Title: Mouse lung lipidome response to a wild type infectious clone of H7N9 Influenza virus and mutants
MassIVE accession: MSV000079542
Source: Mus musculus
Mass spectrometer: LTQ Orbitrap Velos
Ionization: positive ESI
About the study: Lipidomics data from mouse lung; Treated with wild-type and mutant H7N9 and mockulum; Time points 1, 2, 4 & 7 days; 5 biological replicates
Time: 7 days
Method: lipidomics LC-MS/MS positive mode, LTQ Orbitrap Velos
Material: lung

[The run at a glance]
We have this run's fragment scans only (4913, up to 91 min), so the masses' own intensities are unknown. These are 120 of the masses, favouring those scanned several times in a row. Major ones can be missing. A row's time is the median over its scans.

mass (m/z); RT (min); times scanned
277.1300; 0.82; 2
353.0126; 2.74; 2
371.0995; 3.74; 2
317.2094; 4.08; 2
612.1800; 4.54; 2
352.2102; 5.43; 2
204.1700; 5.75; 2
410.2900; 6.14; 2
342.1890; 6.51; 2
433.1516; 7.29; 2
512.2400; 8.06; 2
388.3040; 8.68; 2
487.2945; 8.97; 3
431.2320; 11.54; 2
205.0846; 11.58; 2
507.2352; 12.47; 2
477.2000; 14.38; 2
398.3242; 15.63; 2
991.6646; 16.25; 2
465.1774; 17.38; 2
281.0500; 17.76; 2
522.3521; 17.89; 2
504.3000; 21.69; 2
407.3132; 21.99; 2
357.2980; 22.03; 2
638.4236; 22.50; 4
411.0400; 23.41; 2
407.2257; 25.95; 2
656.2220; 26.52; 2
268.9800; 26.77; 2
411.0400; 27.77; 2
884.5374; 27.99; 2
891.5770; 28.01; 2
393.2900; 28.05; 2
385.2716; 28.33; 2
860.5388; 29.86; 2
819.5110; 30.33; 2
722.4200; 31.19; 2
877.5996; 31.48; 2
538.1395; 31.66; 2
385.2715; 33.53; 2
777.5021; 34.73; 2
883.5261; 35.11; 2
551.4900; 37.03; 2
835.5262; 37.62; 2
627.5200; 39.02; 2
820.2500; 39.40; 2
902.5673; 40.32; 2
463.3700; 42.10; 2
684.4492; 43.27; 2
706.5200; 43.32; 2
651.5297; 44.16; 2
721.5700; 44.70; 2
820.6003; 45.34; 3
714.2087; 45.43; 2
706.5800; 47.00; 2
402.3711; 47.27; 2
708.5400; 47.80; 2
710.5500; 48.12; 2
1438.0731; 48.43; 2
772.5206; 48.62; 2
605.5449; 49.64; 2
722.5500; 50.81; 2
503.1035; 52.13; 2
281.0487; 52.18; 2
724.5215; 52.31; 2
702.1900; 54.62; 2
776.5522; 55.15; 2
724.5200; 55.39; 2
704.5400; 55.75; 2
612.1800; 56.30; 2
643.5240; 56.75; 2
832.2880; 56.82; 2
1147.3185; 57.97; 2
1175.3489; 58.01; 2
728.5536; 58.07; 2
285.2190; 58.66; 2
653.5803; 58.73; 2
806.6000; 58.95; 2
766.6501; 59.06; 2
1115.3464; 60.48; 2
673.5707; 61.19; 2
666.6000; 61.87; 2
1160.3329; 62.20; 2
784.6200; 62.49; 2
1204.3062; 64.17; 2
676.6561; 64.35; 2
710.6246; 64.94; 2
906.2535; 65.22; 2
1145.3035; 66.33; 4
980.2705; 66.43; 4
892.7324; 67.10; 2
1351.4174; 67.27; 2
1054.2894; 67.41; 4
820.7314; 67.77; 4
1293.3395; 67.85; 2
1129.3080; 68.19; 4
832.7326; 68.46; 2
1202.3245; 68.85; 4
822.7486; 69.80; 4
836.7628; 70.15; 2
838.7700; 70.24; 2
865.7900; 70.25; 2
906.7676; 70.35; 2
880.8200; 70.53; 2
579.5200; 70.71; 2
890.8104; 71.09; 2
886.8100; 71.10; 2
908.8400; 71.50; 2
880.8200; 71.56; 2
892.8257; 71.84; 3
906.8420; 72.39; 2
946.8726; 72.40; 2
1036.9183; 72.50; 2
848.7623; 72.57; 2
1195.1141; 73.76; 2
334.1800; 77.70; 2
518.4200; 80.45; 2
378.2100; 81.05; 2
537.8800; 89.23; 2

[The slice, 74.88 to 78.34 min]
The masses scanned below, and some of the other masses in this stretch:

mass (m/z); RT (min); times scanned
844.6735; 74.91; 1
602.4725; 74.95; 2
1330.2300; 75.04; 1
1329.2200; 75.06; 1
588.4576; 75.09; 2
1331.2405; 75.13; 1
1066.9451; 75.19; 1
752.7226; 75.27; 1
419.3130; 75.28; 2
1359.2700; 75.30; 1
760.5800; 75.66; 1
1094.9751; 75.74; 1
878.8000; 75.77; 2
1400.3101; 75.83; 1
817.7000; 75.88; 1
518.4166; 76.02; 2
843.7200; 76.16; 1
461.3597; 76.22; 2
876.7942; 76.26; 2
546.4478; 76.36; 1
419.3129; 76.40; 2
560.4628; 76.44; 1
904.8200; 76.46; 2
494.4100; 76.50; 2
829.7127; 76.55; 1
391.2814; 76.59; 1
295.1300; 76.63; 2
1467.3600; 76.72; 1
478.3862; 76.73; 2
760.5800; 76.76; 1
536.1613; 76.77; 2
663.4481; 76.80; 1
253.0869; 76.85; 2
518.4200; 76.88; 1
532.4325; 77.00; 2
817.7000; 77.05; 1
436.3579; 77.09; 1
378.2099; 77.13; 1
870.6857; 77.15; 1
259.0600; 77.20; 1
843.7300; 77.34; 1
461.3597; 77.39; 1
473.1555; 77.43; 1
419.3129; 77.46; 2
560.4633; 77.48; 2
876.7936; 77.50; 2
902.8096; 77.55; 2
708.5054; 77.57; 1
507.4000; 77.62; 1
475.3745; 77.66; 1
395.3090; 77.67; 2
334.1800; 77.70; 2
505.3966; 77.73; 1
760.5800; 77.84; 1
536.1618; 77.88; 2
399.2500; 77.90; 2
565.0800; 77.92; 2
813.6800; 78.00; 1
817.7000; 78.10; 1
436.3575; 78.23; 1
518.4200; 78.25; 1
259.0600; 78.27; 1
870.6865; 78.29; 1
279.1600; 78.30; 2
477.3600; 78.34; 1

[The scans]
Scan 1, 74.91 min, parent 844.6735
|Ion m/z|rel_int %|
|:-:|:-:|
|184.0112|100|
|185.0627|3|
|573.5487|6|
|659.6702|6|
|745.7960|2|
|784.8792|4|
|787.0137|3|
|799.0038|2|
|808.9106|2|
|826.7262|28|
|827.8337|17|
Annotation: Tentative composition C48H95NO8P+.
Assigned peaks:
659.6702 C45H87O2+

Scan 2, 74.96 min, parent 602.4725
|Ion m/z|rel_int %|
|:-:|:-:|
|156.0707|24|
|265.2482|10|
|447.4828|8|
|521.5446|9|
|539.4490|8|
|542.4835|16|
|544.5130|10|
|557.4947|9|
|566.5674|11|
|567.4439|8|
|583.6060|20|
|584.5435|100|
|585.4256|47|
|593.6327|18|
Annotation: Tentative composition C37H64NO5+. A better scan would help confirm this.

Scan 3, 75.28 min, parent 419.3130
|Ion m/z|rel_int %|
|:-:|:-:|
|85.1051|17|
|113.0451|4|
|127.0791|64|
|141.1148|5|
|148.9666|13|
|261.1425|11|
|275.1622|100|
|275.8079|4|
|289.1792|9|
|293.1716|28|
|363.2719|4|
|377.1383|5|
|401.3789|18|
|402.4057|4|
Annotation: The ion is C26H43O4+. Class: Benzene and substituted derivatives.
Chance of each structure for C26H42O4 [M+H]+:
0.11 Diisononyl phthalate, CC(C)CCCCCCOC(=O)c1ccccc1C(=O)OCCCCCCC(C)C
0.05 CCCCC(C)C(C)(C)OC(=O)c1ccc(C(=O)O)cc1C(C)(C)C(C)CCCC
0.03 dinonyl benzene-1,4-dicarboxylate, CCCCCCCCCOC(=O)c1ccc(C(=O)OCCCCCCCCC)cc1
0.81 not listed
Assigned peaks:
293.1716 C17H25O4+
289.1792 C18H25O3+
275.1622 C17H23O3+

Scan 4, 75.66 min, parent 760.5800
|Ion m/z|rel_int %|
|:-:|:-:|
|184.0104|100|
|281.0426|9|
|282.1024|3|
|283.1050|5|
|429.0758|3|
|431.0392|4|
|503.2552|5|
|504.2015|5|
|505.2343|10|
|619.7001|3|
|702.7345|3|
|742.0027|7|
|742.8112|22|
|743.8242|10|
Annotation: Tentative composition C42H83NO8P+. A better scan would help confirm this.

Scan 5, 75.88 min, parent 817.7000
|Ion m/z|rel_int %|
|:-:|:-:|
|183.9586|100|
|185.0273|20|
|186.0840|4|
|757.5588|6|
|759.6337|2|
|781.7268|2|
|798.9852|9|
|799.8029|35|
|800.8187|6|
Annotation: Tentative composition C47H96N2O6P+. What was isolated is the M+2 isotope of that ion.

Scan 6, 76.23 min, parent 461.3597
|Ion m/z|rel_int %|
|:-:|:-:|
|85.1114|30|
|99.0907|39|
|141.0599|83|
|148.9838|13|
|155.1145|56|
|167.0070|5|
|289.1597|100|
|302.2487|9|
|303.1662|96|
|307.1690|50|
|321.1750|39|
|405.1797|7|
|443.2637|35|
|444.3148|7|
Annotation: The ion is C29H49O4+. A better scan would help confirm this. Some main peaks are unassigned, so the spectrum may be mixed.

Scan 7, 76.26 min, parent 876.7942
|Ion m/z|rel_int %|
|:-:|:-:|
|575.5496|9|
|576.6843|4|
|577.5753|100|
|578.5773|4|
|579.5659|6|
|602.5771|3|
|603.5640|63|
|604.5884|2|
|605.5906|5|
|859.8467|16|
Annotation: The ion is C55H106NO6+. Class: Glycerolipids. A better scan would help confirm this.
Assigned peaks:
579.5659 C38H75O3+

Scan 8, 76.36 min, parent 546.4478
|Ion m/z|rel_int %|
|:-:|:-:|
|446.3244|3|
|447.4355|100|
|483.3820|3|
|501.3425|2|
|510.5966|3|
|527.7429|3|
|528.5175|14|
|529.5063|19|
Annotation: Tentative composition C34H60NO4+. A better scan would help confirm this. Some main peaks are unassigned, so the spectrum may be mixed.

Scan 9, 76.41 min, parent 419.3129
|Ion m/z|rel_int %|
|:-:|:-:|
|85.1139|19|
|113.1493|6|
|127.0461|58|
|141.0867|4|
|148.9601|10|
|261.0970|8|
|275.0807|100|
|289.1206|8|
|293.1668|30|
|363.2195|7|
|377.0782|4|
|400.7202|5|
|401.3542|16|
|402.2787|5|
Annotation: The ion is C26H43O4+. A better scan would help confirm this. Some main peaks are unassigned, so the spectrum may be mixed.

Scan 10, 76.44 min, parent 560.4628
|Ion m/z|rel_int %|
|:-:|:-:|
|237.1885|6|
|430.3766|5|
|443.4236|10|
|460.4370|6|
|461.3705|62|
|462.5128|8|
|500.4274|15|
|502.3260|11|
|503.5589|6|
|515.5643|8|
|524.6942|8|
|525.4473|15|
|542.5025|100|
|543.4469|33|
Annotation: Tentative composition C35H62NO4+. A better scan would help confirm this. Some main peaks are unassigned, so the spectrum may be mixed.

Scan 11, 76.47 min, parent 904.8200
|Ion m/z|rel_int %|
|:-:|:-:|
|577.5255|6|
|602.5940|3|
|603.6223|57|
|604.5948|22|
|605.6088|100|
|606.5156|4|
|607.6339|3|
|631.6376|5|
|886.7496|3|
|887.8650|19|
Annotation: Tentative composition C57H108NO6+. What was isolated is the M+2 isotope of that ion.

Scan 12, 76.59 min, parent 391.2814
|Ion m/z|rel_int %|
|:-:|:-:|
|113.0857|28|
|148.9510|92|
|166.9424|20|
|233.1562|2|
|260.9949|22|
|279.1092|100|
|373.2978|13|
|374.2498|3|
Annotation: Tentative composition C24H39O4+. A better scan would help confirm this. Some main peaks are unassigned, so the spectrum may be mixed.

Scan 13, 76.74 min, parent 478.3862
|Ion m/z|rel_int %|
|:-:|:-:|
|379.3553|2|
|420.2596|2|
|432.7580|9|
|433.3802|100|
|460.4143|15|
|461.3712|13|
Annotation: Tentative composition C29H52NO4+. Another ion of the same compound would help confirm this. Some main peaks are unassigned, so the spectrum may be mixed.

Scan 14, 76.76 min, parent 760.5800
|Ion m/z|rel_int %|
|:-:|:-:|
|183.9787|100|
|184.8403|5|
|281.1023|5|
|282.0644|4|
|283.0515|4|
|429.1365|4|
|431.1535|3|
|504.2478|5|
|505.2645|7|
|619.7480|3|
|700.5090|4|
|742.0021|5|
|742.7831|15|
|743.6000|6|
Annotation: Likely the lipid PC 34:1 (C42H82NO8P, [M+H]+).

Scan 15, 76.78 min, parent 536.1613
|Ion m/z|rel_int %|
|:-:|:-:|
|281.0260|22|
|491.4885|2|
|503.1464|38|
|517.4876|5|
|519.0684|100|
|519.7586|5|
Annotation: Reads as siloxane background ion. A better scan would help confirm this.

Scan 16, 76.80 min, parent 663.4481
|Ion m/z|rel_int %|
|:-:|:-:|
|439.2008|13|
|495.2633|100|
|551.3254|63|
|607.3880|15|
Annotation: [M+H]+ of C42H63O4P, probably Tris(2,4-di-tert-butylphenyl)phosphate, CC(C)(C)c1ccc(OP(=O)(Oc2ccc(C(C)(C)C)cc2C(C)(C)C)Oc2ccc(C(C)(C)C)cc2C(C)(C)C)c(C(C)(C)C)c1.
Chance of each structure for C42H63O4P [M+H]+:
0.80 Tris(2,4-di-tert-butylphenyl)phosphate, CC(C)(C)c1ccc(OP(=O)(Oc2ccc(C(C)(C)C)cc2C(C)(C)C)Oc2ccc(C(C)(C)C)cc2C(C)(C)C)c(C(C)(C)C)c1
0.04 tris(3,5-ditert-butylphenyl) phosphate, CC(C)(C)c1cc(OP(=O)(Oc2cc(C(C)(C)C)cc(C(C)(C)C)c2)Oc2cc(C(C)(C)C)cc(C(C)(C)C)c2)cc(C(C)(C)C)c1
0.16 not listed
Assigned peaks:
607.3880 C38H56O4P+ (C4H8 lost)
551.3254 C34H48O4P+
495.2633 C30H40O4P+
439.2008 C26H32O4P+

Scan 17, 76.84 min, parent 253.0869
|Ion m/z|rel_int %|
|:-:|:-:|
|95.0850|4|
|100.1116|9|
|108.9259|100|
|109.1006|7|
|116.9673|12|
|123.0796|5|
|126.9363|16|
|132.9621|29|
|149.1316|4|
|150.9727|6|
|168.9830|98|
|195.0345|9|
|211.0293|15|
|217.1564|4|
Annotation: Low-mass fragments fit 109.1006 C8H13+. No confident formula. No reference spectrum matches.

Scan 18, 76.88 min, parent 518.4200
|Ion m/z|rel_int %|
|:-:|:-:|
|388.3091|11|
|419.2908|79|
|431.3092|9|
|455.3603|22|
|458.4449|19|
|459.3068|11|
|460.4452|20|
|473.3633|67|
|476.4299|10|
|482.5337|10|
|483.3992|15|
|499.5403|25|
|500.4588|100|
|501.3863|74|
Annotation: Tentative composition C32H56NO4+. A better scan would help confirm this.

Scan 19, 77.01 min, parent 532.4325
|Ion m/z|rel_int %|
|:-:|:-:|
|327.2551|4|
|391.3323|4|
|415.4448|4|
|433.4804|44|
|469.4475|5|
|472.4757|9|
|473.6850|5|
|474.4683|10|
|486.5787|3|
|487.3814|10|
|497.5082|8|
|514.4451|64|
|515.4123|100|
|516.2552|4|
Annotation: Tentative composition C33H58NO4+.

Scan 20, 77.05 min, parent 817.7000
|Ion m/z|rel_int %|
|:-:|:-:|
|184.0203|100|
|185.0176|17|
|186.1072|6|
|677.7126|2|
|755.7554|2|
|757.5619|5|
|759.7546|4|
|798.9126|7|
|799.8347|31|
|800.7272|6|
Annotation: Tentative composition C47H96N2O6P+. What was isolated is the M+2 isotope of that ion.

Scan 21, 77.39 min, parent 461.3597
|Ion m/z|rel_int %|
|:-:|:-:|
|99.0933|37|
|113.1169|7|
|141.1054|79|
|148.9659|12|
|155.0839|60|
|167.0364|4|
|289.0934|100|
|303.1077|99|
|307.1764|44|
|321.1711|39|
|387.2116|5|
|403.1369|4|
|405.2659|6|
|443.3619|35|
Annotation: The ion is C29H49O4+. A better scan would help confirm this. Some main peaks are unassigned, so the spectrum may be mixed.

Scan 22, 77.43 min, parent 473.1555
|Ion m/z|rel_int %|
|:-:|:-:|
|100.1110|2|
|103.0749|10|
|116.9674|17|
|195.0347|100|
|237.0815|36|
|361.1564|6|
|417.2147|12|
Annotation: Low-mass fragments fit 103.0749 C5H11O2+. Tentative formulas, best first: C20H29N2O9S+ 0.10. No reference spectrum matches.

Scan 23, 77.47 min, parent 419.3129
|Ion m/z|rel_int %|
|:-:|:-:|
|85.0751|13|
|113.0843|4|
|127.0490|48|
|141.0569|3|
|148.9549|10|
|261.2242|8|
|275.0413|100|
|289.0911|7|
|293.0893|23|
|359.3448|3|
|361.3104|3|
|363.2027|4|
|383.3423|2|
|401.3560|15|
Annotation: The ion is C26H43O4+. A better scan would help confirm this. Some main peaks are unassigned, so the spectrum may be mixed.

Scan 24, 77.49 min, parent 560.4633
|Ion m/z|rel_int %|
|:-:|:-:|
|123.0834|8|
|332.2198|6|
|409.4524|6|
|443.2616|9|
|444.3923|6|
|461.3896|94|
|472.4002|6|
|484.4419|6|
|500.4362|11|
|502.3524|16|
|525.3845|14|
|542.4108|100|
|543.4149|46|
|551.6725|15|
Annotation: Tentative composition C35H62NO4+. A better scan would help confirm this.

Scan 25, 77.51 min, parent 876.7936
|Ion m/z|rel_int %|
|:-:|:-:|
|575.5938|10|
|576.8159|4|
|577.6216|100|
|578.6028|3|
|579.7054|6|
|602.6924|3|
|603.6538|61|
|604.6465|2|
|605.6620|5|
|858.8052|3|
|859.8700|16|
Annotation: The ion is C55H106NO6+. A better scan would help confirm this.

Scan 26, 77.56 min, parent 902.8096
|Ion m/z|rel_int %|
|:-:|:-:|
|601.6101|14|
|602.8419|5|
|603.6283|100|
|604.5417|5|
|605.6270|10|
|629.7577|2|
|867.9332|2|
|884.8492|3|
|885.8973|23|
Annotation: Tentative composition C57H108NO6+.

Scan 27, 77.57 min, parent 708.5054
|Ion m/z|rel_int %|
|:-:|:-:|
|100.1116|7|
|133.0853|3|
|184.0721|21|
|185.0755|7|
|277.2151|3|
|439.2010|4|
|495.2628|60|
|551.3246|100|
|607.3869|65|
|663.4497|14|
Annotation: Mass differences fit C2H7N to 663.4497. Low-mass fragments fit 100.1116 C6H14N+. No confident formula. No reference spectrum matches.

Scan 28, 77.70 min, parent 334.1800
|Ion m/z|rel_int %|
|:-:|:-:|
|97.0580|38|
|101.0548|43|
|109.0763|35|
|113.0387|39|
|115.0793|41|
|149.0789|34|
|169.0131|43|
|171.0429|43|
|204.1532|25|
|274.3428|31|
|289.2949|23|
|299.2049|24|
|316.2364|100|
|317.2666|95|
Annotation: Low-mass fragments fit 113.0387 C9H5+. No confident formula. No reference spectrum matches.

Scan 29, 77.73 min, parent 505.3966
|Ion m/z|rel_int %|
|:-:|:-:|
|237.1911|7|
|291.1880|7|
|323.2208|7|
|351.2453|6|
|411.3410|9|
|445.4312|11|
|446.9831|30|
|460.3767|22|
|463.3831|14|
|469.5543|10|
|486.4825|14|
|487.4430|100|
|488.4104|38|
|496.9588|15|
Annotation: Tentative composition C30H53N2O4+. A better scan would help confirm this. Some main peaks are unassigned, so the spectrum may be mixed.

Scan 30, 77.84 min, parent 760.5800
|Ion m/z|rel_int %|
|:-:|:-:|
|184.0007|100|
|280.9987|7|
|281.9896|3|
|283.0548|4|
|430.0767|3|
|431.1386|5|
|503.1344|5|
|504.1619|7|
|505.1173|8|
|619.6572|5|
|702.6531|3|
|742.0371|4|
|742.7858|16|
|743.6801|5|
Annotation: Tentative composition C42H83NO8P+. A better scan would help confirm this.

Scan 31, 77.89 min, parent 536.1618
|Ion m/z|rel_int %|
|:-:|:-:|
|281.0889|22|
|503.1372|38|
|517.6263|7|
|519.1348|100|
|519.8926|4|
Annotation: Reads as siloxane background ion. A better scan would help confirm this.

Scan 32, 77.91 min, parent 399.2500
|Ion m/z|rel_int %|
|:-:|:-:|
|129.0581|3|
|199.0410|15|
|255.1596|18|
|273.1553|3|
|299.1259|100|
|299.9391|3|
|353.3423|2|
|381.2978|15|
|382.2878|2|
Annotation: The ion is C18H40O7P+. A better scan would help confirm this.

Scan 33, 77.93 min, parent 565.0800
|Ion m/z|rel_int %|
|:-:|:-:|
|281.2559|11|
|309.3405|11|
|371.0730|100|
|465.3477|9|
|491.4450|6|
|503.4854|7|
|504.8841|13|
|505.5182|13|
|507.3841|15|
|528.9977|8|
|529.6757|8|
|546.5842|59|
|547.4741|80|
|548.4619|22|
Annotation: Tentative composition C16H27N2O16P2+.

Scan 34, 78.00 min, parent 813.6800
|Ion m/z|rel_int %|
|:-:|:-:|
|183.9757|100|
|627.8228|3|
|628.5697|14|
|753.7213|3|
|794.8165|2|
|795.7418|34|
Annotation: Tentative composition C47H94N2O6P+. A better scan would help confirm this.

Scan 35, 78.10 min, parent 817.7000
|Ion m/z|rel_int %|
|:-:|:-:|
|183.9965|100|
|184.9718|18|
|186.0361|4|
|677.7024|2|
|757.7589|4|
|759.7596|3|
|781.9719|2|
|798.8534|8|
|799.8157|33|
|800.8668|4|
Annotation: Tentative composition C47H96N2O6P+. What was isolated is the M+2 isotope of that ion.

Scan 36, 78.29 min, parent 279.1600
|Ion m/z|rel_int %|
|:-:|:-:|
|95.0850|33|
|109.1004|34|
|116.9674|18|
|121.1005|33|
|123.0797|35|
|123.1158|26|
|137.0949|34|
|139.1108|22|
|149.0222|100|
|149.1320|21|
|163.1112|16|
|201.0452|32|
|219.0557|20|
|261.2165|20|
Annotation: Low-mass fragments fit 163.1112 C11H15O+, 149.1320 C11H17+, 123.1158 C9H15+, 121.1005 C9H13+, 109.1004 C8H13+, 95.0850 C7H11+. Tentative formulas, best first: C13H27O4S+ 0.50. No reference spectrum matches.

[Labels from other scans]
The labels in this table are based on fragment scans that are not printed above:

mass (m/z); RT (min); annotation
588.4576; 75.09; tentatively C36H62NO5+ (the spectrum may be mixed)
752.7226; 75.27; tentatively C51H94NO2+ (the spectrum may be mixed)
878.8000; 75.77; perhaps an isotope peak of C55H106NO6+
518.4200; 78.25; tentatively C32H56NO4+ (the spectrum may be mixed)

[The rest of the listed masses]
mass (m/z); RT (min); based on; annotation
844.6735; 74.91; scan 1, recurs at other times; tentatively C48H95NO8P+ (perhaps background, or a peak's tail)
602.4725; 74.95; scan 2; tentatively C37H64NO5+
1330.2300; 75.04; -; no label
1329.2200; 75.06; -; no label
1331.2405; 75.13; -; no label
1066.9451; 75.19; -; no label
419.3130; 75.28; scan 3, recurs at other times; C26H43O4+ (perhaps background, or a peak's tail)
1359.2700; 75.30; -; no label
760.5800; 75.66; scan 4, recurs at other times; tentatively C42H83NO8P+ (perhaps background, or a peak's tail)
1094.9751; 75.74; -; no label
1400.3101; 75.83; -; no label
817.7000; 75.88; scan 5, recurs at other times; perhaps an isotope peak of C47H96N2O6P+ (perhaps background, or a peak's tail)
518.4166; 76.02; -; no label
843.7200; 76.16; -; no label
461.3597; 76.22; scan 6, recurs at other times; probably C29H49O4+ (the spectrum may be mixed) (perhaps background, or a peak's tail)
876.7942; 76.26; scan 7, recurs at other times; probably C55H106NO6+ (perhaps background, or a peak's tail)
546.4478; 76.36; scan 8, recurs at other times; tentatively C34H60NO4+ (the spectrum may be mixed) (perhaps background, or a peak's tail)
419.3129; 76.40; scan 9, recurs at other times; probably C26H43O4+ (the spectrum may be mixed) (perhaps background, or a peak's tail)
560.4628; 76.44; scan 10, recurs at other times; tentatively C35H62NO4+ (the spectrum may be mixed) (perhaps background, or a peak's tail)
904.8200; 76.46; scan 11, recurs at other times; perhaps an isotope peak of C57H108NO6+ (perhaps background, or a peak's tail)
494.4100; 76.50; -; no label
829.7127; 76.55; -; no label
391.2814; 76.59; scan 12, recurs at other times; tentatively C24H39O4+ (the spectrum may be mixed) (perhaps background, or a peak's tail)
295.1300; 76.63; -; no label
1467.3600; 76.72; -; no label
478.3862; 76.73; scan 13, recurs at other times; tentatively C29H52NO4+ (the spectrum may be mixed) (perhaps background, or a peak's tail)
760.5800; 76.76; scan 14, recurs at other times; likely PC 34:1, C42H82NO8P [M+H]+ (perhaps background, or a peak's tail)
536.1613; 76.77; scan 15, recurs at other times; probably a siloxane background ion (perhaps background, or a peak's tail)
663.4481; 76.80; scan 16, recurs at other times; likely Tris(2,4-di-tert-butylphenyl)phosphate, C42H63O4P [M+H]+, usually a lab contaminant (perhaps background, or a peak's tail)
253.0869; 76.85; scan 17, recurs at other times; no label (perhaps background, or a peak's tail)
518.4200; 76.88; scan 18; tentatively C32H56NO4+
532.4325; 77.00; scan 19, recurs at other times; tentatively C33H58NO4+ (perhaps background, or a peak's tail)
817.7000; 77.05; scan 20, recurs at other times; perhaps an isotope peak of C47H96N2O6P+ (perhaps background, or a peak's tail)
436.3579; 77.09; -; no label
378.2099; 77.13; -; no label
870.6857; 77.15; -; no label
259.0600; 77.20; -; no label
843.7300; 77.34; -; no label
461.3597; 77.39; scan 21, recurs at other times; probably C29H49O4+ (the spectrum may be mixed) (perhaps background, or a peak's tail)
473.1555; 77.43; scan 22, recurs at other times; no label (perhaps background, or a peak's tail)
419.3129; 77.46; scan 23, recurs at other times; probably C26H43O4+ (the spectrum may be mixed) (perhaps background, or a peak's tail)
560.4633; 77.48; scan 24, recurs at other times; tentatively C35H62NO4+ (perhaps background, or a peak's tail)
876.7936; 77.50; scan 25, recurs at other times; probably C55H106NO6+ (perhaps background, or a peak's tail)
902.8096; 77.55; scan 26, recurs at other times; tentatively C57H108NO6+ (perhaps background, or a peak's tail)
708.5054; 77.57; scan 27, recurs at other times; no label (perhaps background, or a peak's tail)
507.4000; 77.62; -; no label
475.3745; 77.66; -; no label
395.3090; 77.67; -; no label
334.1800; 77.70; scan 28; no label
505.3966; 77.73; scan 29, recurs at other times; tentatively C30H53N2O4+ (the spectrum may be mixed) (perhaps background, or a peak's tail)
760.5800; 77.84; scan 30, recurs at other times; tentatively C42H83NO8P+ (perhaps background, or a peak's tail)
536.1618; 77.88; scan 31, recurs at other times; probably a siloxane background ion (perhaps background, or a peak's tail)
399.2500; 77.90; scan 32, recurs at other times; probably C18H40O7P+ (perhaps background, or a peak's tail)
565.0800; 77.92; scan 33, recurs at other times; tentatively C16H27N2O16P2+ (perhaps background, or a peak's tail)
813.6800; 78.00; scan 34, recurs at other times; tentatively C47H94N2O6P+ (perhaps background, or a peak's tail)
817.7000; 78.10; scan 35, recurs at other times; perhaps an isotope peak of C47H96N2O6P+ (perhaps background, or a peak's tail)
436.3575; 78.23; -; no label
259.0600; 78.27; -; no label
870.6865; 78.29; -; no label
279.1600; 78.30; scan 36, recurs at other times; no label (perhaps background, or a peak's tail)
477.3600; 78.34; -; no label